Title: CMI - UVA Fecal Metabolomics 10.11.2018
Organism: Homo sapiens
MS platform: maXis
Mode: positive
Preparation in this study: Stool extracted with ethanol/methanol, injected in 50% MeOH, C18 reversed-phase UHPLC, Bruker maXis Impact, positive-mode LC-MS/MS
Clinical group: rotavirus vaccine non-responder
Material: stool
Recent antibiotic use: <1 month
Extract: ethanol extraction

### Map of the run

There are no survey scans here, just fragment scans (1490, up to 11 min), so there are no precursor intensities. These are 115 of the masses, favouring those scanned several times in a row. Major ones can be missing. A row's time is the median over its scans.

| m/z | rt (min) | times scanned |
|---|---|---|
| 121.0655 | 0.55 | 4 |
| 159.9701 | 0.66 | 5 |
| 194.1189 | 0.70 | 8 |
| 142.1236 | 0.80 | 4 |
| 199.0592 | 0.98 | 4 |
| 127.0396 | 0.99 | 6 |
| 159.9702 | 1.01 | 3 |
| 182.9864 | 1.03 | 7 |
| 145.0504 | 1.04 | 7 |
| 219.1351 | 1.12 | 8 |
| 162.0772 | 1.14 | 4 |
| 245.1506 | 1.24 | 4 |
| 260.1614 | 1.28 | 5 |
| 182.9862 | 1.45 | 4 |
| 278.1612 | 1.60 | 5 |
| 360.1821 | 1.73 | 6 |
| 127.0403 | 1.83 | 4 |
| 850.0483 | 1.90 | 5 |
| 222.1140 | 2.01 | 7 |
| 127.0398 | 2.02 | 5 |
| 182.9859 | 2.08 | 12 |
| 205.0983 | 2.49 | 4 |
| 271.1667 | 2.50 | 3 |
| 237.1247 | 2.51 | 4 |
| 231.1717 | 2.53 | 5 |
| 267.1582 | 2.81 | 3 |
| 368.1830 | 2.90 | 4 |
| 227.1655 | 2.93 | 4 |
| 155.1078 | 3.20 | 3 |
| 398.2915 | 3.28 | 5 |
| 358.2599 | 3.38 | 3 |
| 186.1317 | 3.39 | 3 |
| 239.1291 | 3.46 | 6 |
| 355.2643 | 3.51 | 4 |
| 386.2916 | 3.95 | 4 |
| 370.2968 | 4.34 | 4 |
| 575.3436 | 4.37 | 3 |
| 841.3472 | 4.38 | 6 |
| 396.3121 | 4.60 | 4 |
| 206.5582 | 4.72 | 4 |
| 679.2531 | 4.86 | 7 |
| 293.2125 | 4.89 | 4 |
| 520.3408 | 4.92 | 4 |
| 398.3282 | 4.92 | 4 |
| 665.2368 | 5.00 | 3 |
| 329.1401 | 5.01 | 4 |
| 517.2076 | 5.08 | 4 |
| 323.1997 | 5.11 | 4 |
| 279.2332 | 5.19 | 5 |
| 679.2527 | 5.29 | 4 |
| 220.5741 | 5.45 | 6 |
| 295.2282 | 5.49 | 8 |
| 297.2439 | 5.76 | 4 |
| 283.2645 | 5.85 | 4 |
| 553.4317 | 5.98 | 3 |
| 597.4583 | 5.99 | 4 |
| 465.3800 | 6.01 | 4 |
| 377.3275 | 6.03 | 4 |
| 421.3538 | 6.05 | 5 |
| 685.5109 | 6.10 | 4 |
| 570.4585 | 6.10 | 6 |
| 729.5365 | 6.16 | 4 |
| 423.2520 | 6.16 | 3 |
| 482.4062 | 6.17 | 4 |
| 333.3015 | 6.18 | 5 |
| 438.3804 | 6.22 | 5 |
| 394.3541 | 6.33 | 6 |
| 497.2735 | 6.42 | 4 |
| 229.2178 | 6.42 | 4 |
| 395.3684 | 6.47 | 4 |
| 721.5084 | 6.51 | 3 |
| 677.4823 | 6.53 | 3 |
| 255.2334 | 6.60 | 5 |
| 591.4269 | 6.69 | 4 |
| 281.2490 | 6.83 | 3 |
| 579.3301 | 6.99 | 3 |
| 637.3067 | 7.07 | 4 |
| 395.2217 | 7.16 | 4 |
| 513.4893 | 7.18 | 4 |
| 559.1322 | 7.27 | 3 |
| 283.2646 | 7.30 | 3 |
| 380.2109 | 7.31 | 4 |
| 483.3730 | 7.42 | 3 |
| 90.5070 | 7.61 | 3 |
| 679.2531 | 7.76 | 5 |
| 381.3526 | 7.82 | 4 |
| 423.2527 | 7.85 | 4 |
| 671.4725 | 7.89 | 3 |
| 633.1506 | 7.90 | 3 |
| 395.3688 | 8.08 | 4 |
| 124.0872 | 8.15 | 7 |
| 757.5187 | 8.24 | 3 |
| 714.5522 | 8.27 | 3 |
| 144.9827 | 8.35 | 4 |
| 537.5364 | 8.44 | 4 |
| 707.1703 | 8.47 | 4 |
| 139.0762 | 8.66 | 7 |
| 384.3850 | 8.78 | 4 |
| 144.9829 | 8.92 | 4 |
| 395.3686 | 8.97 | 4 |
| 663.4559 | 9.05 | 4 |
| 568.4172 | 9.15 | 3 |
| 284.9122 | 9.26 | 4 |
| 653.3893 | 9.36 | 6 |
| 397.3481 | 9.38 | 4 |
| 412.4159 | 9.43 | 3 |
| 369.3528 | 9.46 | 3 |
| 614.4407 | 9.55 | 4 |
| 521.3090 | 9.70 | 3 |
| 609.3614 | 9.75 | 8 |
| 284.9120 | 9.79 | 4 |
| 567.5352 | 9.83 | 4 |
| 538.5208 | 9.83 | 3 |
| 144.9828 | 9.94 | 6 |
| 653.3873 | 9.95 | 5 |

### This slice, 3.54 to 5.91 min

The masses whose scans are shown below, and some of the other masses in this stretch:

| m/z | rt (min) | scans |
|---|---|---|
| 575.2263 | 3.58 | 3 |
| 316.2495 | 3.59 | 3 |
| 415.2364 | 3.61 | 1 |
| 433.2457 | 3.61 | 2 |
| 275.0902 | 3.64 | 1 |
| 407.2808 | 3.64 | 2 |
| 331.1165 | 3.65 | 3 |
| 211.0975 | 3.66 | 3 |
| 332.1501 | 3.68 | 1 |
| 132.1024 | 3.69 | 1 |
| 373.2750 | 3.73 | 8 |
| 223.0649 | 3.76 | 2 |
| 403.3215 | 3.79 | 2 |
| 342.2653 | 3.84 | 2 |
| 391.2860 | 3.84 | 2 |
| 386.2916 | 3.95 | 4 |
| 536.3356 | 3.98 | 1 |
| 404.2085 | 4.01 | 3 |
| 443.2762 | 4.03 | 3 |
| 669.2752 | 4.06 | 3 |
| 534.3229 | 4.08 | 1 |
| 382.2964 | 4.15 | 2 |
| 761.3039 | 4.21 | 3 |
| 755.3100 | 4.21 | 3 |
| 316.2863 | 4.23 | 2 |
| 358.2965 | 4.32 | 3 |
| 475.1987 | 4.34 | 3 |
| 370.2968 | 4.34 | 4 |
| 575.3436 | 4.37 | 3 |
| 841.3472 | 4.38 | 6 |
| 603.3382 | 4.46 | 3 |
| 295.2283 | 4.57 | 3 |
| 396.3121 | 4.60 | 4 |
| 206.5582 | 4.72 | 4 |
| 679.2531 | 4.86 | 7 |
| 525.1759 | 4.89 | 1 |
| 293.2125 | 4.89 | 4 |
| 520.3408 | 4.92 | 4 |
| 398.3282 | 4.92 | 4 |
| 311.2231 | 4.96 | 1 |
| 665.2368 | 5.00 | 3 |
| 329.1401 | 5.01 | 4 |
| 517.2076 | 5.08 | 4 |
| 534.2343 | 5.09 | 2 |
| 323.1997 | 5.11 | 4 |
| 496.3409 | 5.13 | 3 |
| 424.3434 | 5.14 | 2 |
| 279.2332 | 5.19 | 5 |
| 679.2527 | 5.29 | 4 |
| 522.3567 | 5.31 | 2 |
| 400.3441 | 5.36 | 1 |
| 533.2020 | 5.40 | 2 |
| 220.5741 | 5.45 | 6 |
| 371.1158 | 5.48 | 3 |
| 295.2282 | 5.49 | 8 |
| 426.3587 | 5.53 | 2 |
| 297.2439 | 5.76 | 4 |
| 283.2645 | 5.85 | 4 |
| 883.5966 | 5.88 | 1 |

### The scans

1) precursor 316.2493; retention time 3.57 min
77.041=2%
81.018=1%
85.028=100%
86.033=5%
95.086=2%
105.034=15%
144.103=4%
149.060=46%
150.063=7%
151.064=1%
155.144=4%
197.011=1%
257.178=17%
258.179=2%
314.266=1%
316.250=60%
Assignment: Lipid: CAR 10:0 (C17H33NO4, [M+H]+). Branching and the place of the chain on the backbone are not determined.
Peaks:
85.028 = C4H5O2+
105.034 = C7H5O+
144.103 = C7H14NO2+
149.060 = C9H9O2+
155.144 = C10H19O+
257.178 = C14H25O4+ (loss of C3H9N)
316.250 = C17H34NO4+ (precursor)

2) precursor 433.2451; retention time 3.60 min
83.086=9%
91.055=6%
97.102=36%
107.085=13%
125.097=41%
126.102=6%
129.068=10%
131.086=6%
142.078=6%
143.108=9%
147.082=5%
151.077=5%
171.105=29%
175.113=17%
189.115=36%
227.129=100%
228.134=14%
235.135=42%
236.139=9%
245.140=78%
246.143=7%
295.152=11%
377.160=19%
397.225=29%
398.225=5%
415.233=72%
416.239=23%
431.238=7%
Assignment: Tentative composition C21H37O9+.
Peaks:
83.086 = C6H11+
91.055 = C7H7+
97.102 = C7H13+
125.097 = C8H13O+
131.086 = C10H11+
143.108 = C8H15O2+
147.082 = C10H11O+
175.113 = C12H15O+
227.129 = C12H19O4+
235.135 = C14H19O3+
245.140 = C12H21O5+
397.225 = C21H33O7+ (loss of 2 H2O)
415.233 = C21H35O8+ (loss of H2O)

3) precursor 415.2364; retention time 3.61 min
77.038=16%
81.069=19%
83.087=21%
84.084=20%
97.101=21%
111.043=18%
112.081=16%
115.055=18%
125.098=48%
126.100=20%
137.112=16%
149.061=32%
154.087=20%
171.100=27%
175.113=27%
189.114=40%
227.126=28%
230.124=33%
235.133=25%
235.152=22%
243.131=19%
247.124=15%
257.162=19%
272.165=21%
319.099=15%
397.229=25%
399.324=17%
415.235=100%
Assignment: Tentative composition C21H35O8+. This scan alone may not settle the call.

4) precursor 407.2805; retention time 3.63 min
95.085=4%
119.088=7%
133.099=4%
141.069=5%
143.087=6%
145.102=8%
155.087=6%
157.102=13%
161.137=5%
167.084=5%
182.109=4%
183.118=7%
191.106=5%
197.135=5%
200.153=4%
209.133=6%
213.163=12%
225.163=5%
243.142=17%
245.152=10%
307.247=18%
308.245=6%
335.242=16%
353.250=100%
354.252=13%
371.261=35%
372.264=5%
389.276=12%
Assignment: [M+H]+ of C24H38O5; best candidate, uncertain: 3-alpha-7-beta-12-keto, CC(CCC(=O)O)C1CCC2C3C(O)CC4CC(O)CCC4(C)C3CC(=O)C12C. Estimated probability 0.55. Class: Steroids and steroid derivatives.
Peaks:
95.085 = C7H11+
143.087 = C11H11+
145.102 = C11H13+
157.102 = C12H13+
183.118 = C14H15+
209.133 = C16H17+
213.163 = C16H21+
307.247 = C16H35O5+
353.250 = C24H33O2+ (loss of 3 H2O)
371.261 = C24H35O3+ (loss of 2 H2O)
Structure candidates for C24H38O5 [M+H]+, most likely first:
3-alpha-7-beta-12-keto, CC(CCC(=O)O)C1CCC2C3C(O)CC4CC(O)CCC4(C)C3CC(=O)C12C, p=0.55
3alpha,12beta-Dihydroxy-11-oxo-5beta-cholan-24-oic Acid, CC(CCC(=O)O)C1CCC2C3CCC4CC(O)CCC4(C)C3C(=O)C(O)C12C, p=0.05
CC(CCC(=O)O)C1CC(=O)C2C3CCC4CC(O)CCC4(C)C3CC(O)C12C, p=0.04
other, p=0.36

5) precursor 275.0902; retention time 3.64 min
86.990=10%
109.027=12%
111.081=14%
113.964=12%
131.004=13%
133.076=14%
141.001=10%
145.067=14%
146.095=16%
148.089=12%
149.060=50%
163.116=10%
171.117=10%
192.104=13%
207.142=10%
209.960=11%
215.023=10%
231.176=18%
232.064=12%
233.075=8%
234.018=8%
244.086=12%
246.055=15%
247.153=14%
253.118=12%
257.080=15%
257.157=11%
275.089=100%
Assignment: Tentative composition C13H16NaO5+.

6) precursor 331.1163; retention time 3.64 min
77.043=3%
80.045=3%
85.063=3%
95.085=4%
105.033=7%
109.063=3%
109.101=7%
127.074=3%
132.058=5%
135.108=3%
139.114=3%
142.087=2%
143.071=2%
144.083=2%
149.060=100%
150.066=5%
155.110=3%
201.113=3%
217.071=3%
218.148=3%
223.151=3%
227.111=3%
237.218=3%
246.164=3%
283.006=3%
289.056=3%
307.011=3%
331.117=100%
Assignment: Tentative composition C16H20NaO6+. Estimated probability 0.68.
Peaks:
105.033 = C7H5O+
109.101 = C8H13+
149.060 = C9H9O2+
331.117 = C16H20NaO6+ (precursor)

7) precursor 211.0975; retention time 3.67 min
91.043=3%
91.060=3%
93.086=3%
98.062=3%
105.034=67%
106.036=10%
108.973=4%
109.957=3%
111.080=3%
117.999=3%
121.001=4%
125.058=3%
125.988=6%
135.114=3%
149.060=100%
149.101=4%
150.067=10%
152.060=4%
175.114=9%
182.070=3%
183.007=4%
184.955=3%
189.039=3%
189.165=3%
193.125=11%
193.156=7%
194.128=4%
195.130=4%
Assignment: Ion C11H15O4+, likely [M+H]+ of C11H14O4; structure open. This scan alone may not settle the call. Estimated probability 0.77.
Peaks:
105.034 = C7H5O+
149.060 = C9H9O2+ (loss of C2H6O2)
Structure candidates for C11H14O4 [M+H]+, most likely first:
2-(2-Hydroxyethoxy)ethyl benzoate, O=C(OCCOCCO)c1ccccc1, p=0.28
other, p=0.72

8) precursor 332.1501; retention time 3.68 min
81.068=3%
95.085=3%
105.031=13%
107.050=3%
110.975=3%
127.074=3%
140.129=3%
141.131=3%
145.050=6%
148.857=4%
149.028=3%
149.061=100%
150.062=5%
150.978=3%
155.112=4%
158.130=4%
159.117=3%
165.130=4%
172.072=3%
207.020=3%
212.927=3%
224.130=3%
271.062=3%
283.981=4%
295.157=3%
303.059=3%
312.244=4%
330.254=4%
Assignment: Tentative composition C18H22NO5+. Estimated probability 0.88.
Peaks:
145.050 = C6H9O4+
149.061 = C9H9O2+

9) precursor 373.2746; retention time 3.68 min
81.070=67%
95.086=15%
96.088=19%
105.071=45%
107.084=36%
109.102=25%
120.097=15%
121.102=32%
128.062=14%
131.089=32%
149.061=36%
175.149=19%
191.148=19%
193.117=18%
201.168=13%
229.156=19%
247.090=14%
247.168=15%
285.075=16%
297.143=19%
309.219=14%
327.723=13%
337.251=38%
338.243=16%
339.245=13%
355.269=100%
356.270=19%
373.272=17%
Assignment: The ion is C24H37O3+.

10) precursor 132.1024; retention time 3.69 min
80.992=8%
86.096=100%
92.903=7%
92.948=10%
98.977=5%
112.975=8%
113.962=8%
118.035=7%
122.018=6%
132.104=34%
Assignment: The ion is C6H14NO2+. This scan alone may not settle the call.

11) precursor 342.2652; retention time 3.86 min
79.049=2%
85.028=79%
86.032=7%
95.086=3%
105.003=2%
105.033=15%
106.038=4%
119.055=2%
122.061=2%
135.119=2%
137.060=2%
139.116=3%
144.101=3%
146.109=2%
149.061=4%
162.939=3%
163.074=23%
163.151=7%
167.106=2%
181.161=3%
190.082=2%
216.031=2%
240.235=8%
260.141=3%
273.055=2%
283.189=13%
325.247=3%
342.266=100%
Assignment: Fragments are those of a acylcarnitine. Mass fits CAR 12:1, C19H35NO4, as [M+H]+.
Peaks:
85.028 = C4H5O2+
105.033 = C7H5O+
149.061 = C9H9O2+
342.266 = C19H36NO4+ (precursor)

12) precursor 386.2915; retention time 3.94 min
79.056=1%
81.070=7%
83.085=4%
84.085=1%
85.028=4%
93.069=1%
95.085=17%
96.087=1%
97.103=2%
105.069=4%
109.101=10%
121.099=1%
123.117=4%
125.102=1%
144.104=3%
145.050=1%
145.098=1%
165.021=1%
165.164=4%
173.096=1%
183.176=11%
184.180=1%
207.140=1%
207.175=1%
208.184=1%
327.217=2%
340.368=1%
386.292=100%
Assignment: The ion is C21H40NO5+. Estimated probability 1.00.
Peaks:
81.070 = C6H9+
83.085 = C6H11+
85.028 = C4H5O2+
95.085 = C7H11+
109.101 = C8H13+
123.117 = C9H15+
145.050 = C6H9O4+
165.164 = C12H21+
173.096 = C12H13O+
183.176 = C12H23O+
207.175 = C14H23O+
327.217 = C18H31O5+ (loss of C3H9N)
386.292 = C21H40NO5+ (precursor)

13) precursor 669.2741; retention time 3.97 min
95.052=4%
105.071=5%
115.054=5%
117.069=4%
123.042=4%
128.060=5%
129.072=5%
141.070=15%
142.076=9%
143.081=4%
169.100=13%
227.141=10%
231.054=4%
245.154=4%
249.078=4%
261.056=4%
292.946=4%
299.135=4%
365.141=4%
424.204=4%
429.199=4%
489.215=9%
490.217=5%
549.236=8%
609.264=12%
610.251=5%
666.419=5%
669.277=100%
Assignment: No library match. Formula: undetermined. By mass alone: 141.070 C11H9+, 105.071 C8H9+.

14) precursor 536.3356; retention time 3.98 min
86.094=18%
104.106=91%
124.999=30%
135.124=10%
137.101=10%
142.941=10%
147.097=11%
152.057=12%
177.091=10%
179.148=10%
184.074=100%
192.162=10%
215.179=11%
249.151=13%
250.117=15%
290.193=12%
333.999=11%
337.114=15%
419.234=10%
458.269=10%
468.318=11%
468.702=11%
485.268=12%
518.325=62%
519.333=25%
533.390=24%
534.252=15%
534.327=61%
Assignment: Tentative composition C26H51NO8P+.

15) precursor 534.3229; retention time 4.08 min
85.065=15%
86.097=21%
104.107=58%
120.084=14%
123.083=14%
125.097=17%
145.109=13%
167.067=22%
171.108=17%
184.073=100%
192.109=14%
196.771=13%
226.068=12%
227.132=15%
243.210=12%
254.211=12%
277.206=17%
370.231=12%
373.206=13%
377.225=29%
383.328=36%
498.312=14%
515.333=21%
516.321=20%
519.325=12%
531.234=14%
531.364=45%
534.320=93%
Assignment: Tentative composition C26H49NO8P+.

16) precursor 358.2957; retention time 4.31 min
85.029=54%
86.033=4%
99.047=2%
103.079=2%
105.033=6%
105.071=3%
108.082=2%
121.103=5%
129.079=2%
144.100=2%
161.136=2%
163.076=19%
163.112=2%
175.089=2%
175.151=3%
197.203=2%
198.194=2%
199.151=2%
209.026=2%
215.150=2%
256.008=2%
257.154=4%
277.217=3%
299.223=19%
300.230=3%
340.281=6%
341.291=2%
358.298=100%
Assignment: The ion is C20H40NO4+. Estimated probability 0.99. Class: Fatty Acyls.
Peaks:
85.029 = C4H5O2+
105.033 = C7H5O+
105.071 = C8H9+
163.076 = C10H11O2+
277.217 = C18H29O2+
299.223 = C17H31O4+ (loss of C3H9N)
358.298 = C20H40NO4+ (precursor)

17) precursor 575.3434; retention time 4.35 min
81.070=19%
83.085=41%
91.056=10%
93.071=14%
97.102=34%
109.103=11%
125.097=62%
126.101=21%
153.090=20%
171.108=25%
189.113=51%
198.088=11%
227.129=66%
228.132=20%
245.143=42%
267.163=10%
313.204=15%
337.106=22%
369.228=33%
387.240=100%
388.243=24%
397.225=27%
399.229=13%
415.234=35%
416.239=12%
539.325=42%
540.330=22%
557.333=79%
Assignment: Ion C29H51O11+, likely [M+H]+ of C29H50O11; structure open. Estimated probability 0.90. Class: Glycerolipids.
Peaks:
81.070 = C6H9+
83.085 = C6H11+
93.071 = C7H9+
97.102 = C7H13+
125.097 = C8H13O+
189.113 = C9H17O4+
198.088 = C10H14O4+•
227.129 = C12H19O4+
369.228 = C20H33O6+
387.240 = C20H35O7+
397.225 = C21H33O7+
415.234 = C21H35O8+
539.325 = C29H47O9+ (loss of 2 H2O)
540.330 = C29H48O9+•
557.333 = C29H49O10+ (loss of H2O)

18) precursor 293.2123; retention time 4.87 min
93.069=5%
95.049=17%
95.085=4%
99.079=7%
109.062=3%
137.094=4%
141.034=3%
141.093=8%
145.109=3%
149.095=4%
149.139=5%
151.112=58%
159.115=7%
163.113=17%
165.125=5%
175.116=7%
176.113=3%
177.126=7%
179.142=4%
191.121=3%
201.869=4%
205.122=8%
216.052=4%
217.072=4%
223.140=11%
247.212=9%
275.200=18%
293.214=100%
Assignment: The ion is C18H29O3+. Estimated probability 0.97.
Peaks:
95.049 = C6H7O+
95.085 = C7H11+
151.112 = C10H15O+
163.113 = C11H15O+
205.122 = C13H17O2+ (loss of C5H12O)
293.214 = C18H29O3+ (precursor)
Structure candidates for C18H28O3 [M+H]+, most likely first:
Mueggelone, CCC=CCC1OC1C=CC1CCCCCCCC(=O)O1, p=0.05
12,13(S)-EOTrE, CCC=CCC1OC1=CC=CCCCCCCCC(=O)O, p=0.04
other, p=0.91

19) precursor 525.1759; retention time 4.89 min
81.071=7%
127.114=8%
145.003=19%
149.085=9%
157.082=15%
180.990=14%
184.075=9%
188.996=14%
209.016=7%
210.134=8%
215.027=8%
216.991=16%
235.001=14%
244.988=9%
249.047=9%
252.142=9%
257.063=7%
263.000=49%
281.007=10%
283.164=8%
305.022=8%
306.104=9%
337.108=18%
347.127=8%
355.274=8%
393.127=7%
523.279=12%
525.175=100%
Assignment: Tentative composition C26H30NaO10+. Another ion of the same compound would help confirm this.

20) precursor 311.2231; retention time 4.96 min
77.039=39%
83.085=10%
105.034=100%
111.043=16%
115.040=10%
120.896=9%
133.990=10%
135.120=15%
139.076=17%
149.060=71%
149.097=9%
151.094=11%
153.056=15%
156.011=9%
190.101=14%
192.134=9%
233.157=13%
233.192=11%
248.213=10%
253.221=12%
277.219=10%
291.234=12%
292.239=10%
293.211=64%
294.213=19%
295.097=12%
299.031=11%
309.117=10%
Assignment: The ion is C18H31O4+. Estimated probability 0.97.
Peaks:
77.039 = C6H5+
105.034 = C7H5O+
115.040 = C5H7O3+
139.076 = C8H11O2+
149.060 = C9H9O2+
149.097 = C10H13O+
233.192 = C16H25O+ (loss of C2H6O3)
293.211 = C18H29O3+ (loss of H2O)

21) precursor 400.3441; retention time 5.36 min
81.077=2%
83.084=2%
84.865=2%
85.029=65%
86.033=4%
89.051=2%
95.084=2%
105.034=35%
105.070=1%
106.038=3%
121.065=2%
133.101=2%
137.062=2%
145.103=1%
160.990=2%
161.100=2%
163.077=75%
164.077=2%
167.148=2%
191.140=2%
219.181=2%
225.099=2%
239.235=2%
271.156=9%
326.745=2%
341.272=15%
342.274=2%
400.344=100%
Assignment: The ion is C23H46NO4+. Estimated probability 1.00. Class: Fatty Acyls.
Peaks:
85.029 = C4H5O2+
105.034 = C7H5O+
163.077 = C10H11O2+
341.272 = C20H37O4+ (loss of C3H9N)
400.344 = C23H46NO4+ (precursor)

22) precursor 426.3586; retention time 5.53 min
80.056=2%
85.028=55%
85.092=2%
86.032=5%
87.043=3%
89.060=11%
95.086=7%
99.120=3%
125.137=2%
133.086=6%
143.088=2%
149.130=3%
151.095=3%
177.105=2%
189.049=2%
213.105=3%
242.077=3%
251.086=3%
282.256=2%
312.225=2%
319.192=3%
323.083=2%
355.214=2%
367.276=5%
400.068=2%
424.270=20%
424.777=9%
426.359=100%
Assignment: The ion is C25H48NO4+. Estimated probability 0.95. Class: Fatty Acyls.
Peaks:
85.028 = C4H5O2+
95.086 = C7H11+
426.359 = C25H48NO4+ (precursor)

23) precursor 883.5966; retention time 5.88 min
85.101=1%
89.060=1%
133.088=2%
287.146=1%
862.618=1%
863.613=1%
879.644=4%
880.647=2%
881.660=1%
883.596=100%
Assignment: Tentative composition C43H88NaO16+. Another ion of the same compound would help confirm this.

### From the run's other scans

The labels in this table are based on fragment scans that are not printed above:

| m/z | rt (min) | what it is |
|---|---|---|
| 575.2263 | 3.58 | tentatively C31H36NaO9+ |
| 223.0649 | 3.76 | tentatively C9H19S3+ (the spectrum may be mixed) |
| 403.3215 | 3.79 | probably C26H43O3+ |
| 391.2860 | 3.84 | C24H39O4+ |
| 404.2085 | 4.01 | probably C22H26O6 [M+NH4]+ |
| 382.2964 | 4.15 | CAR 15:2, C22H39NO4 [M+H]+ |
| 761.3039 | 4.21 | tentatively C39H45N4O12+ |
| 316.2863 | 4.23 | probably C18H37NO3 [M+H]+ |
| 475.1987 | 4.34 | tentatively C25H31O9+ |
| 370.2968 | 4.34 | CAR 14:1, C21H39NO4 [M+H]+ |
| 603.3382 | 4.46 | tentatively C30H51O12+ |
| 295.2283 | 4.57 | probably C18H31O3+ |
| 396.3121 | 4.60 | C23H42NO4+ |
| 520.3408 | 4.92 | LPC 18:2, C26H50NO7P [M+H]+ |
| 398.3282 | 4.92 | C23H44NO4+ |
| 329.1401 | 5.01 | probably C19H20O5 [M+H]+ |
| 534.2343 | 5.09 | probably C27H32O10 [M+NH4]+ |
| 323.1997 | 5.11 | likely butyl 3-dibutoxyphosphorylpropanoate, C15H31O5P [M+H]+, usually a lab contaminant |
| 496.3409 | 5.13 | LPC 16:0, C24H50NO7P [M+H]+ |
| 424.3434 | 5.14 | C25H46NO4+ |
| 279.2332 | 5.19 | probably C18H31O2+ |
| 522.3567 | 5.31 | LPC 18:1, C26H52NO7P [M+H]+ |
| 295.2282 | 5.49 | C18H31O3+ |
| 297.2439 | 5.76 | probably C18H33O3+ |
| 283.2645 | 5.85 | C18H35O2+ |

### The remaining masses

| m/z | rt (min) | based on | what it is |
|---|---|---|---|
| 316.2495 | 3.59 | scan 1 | CAR 10:0, C17H33NO4 [M+H]+ |
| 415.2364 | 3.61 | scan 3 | tentatively C21H35O8+ |
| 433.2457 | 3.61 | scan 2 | tentatively C21H37O9+ |
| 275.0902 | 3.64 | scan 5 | tentatively C13H16NaO5+ |
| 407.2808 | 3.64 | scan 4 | tentatively 3-alpha-7-beta-12-keto, C24H38O5 [M+H]+ |
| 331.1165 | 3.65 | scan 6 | tentatively C16H20NaO6+ |
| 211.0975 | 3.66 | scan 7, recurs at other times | probably C11H14O4 [M+H]+ (perhaps background, or a peak's tail) |
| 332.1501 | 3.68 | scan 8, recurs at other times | tentatively C18H22NO5+ (perhaps background, or a peak's tail) |
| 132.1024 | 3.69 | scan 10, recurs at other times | probably C6H14NO2+ (perhaps background, or a peak's tail) |
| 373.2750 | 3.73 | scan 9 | probably C24H37O3+ |
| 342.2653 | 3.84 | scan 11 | CAR 12:1, C19H35NO4 [M+H]+ |
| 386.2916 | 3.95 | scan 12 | C21H40NO5+ |
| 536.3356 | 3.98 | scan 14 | tentatively C26H51NO8P+ |
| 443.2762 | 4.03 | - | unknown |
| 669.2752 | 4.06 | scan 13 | unknown |
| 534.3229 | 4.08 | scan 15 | tentatively C26H49NO8P+ |
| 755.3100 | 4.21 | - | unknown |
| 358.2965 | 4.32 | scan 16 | C20H40NO4+ |
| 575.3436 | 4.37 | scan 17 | probably C29H50O11 [M+H]+ |
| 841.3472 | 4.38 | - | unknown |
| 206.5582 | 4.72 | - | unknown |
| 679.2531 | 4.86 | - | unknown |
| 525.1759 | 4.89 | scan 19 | tentatively C26H30NaO10+ |
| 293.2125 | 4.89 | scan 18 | C18H29O3+ |
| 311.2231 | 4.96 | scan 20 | C18H31O4+ |
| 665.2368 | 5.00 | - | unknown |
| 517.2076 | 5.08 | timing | probably [M+H]+ of the molecule that gives 534.2343 (C27H32O10) |
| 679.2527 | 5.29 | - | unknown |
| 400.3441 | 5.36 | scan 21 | C23H46NO4+ |
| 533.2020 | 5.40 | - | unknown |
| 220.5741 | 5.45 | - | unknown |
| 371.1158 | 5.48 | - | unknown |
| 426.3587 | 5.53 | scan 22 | C25H48NO4+ |
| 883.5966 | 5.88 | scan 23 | tentatively C43H88NaO16+ |

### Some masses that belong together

- At 5.09 min, 2 masses probably come from one molecule, C27H32O10: 534.2343 [M+NH4]+ and 517.2076 [M+H]+.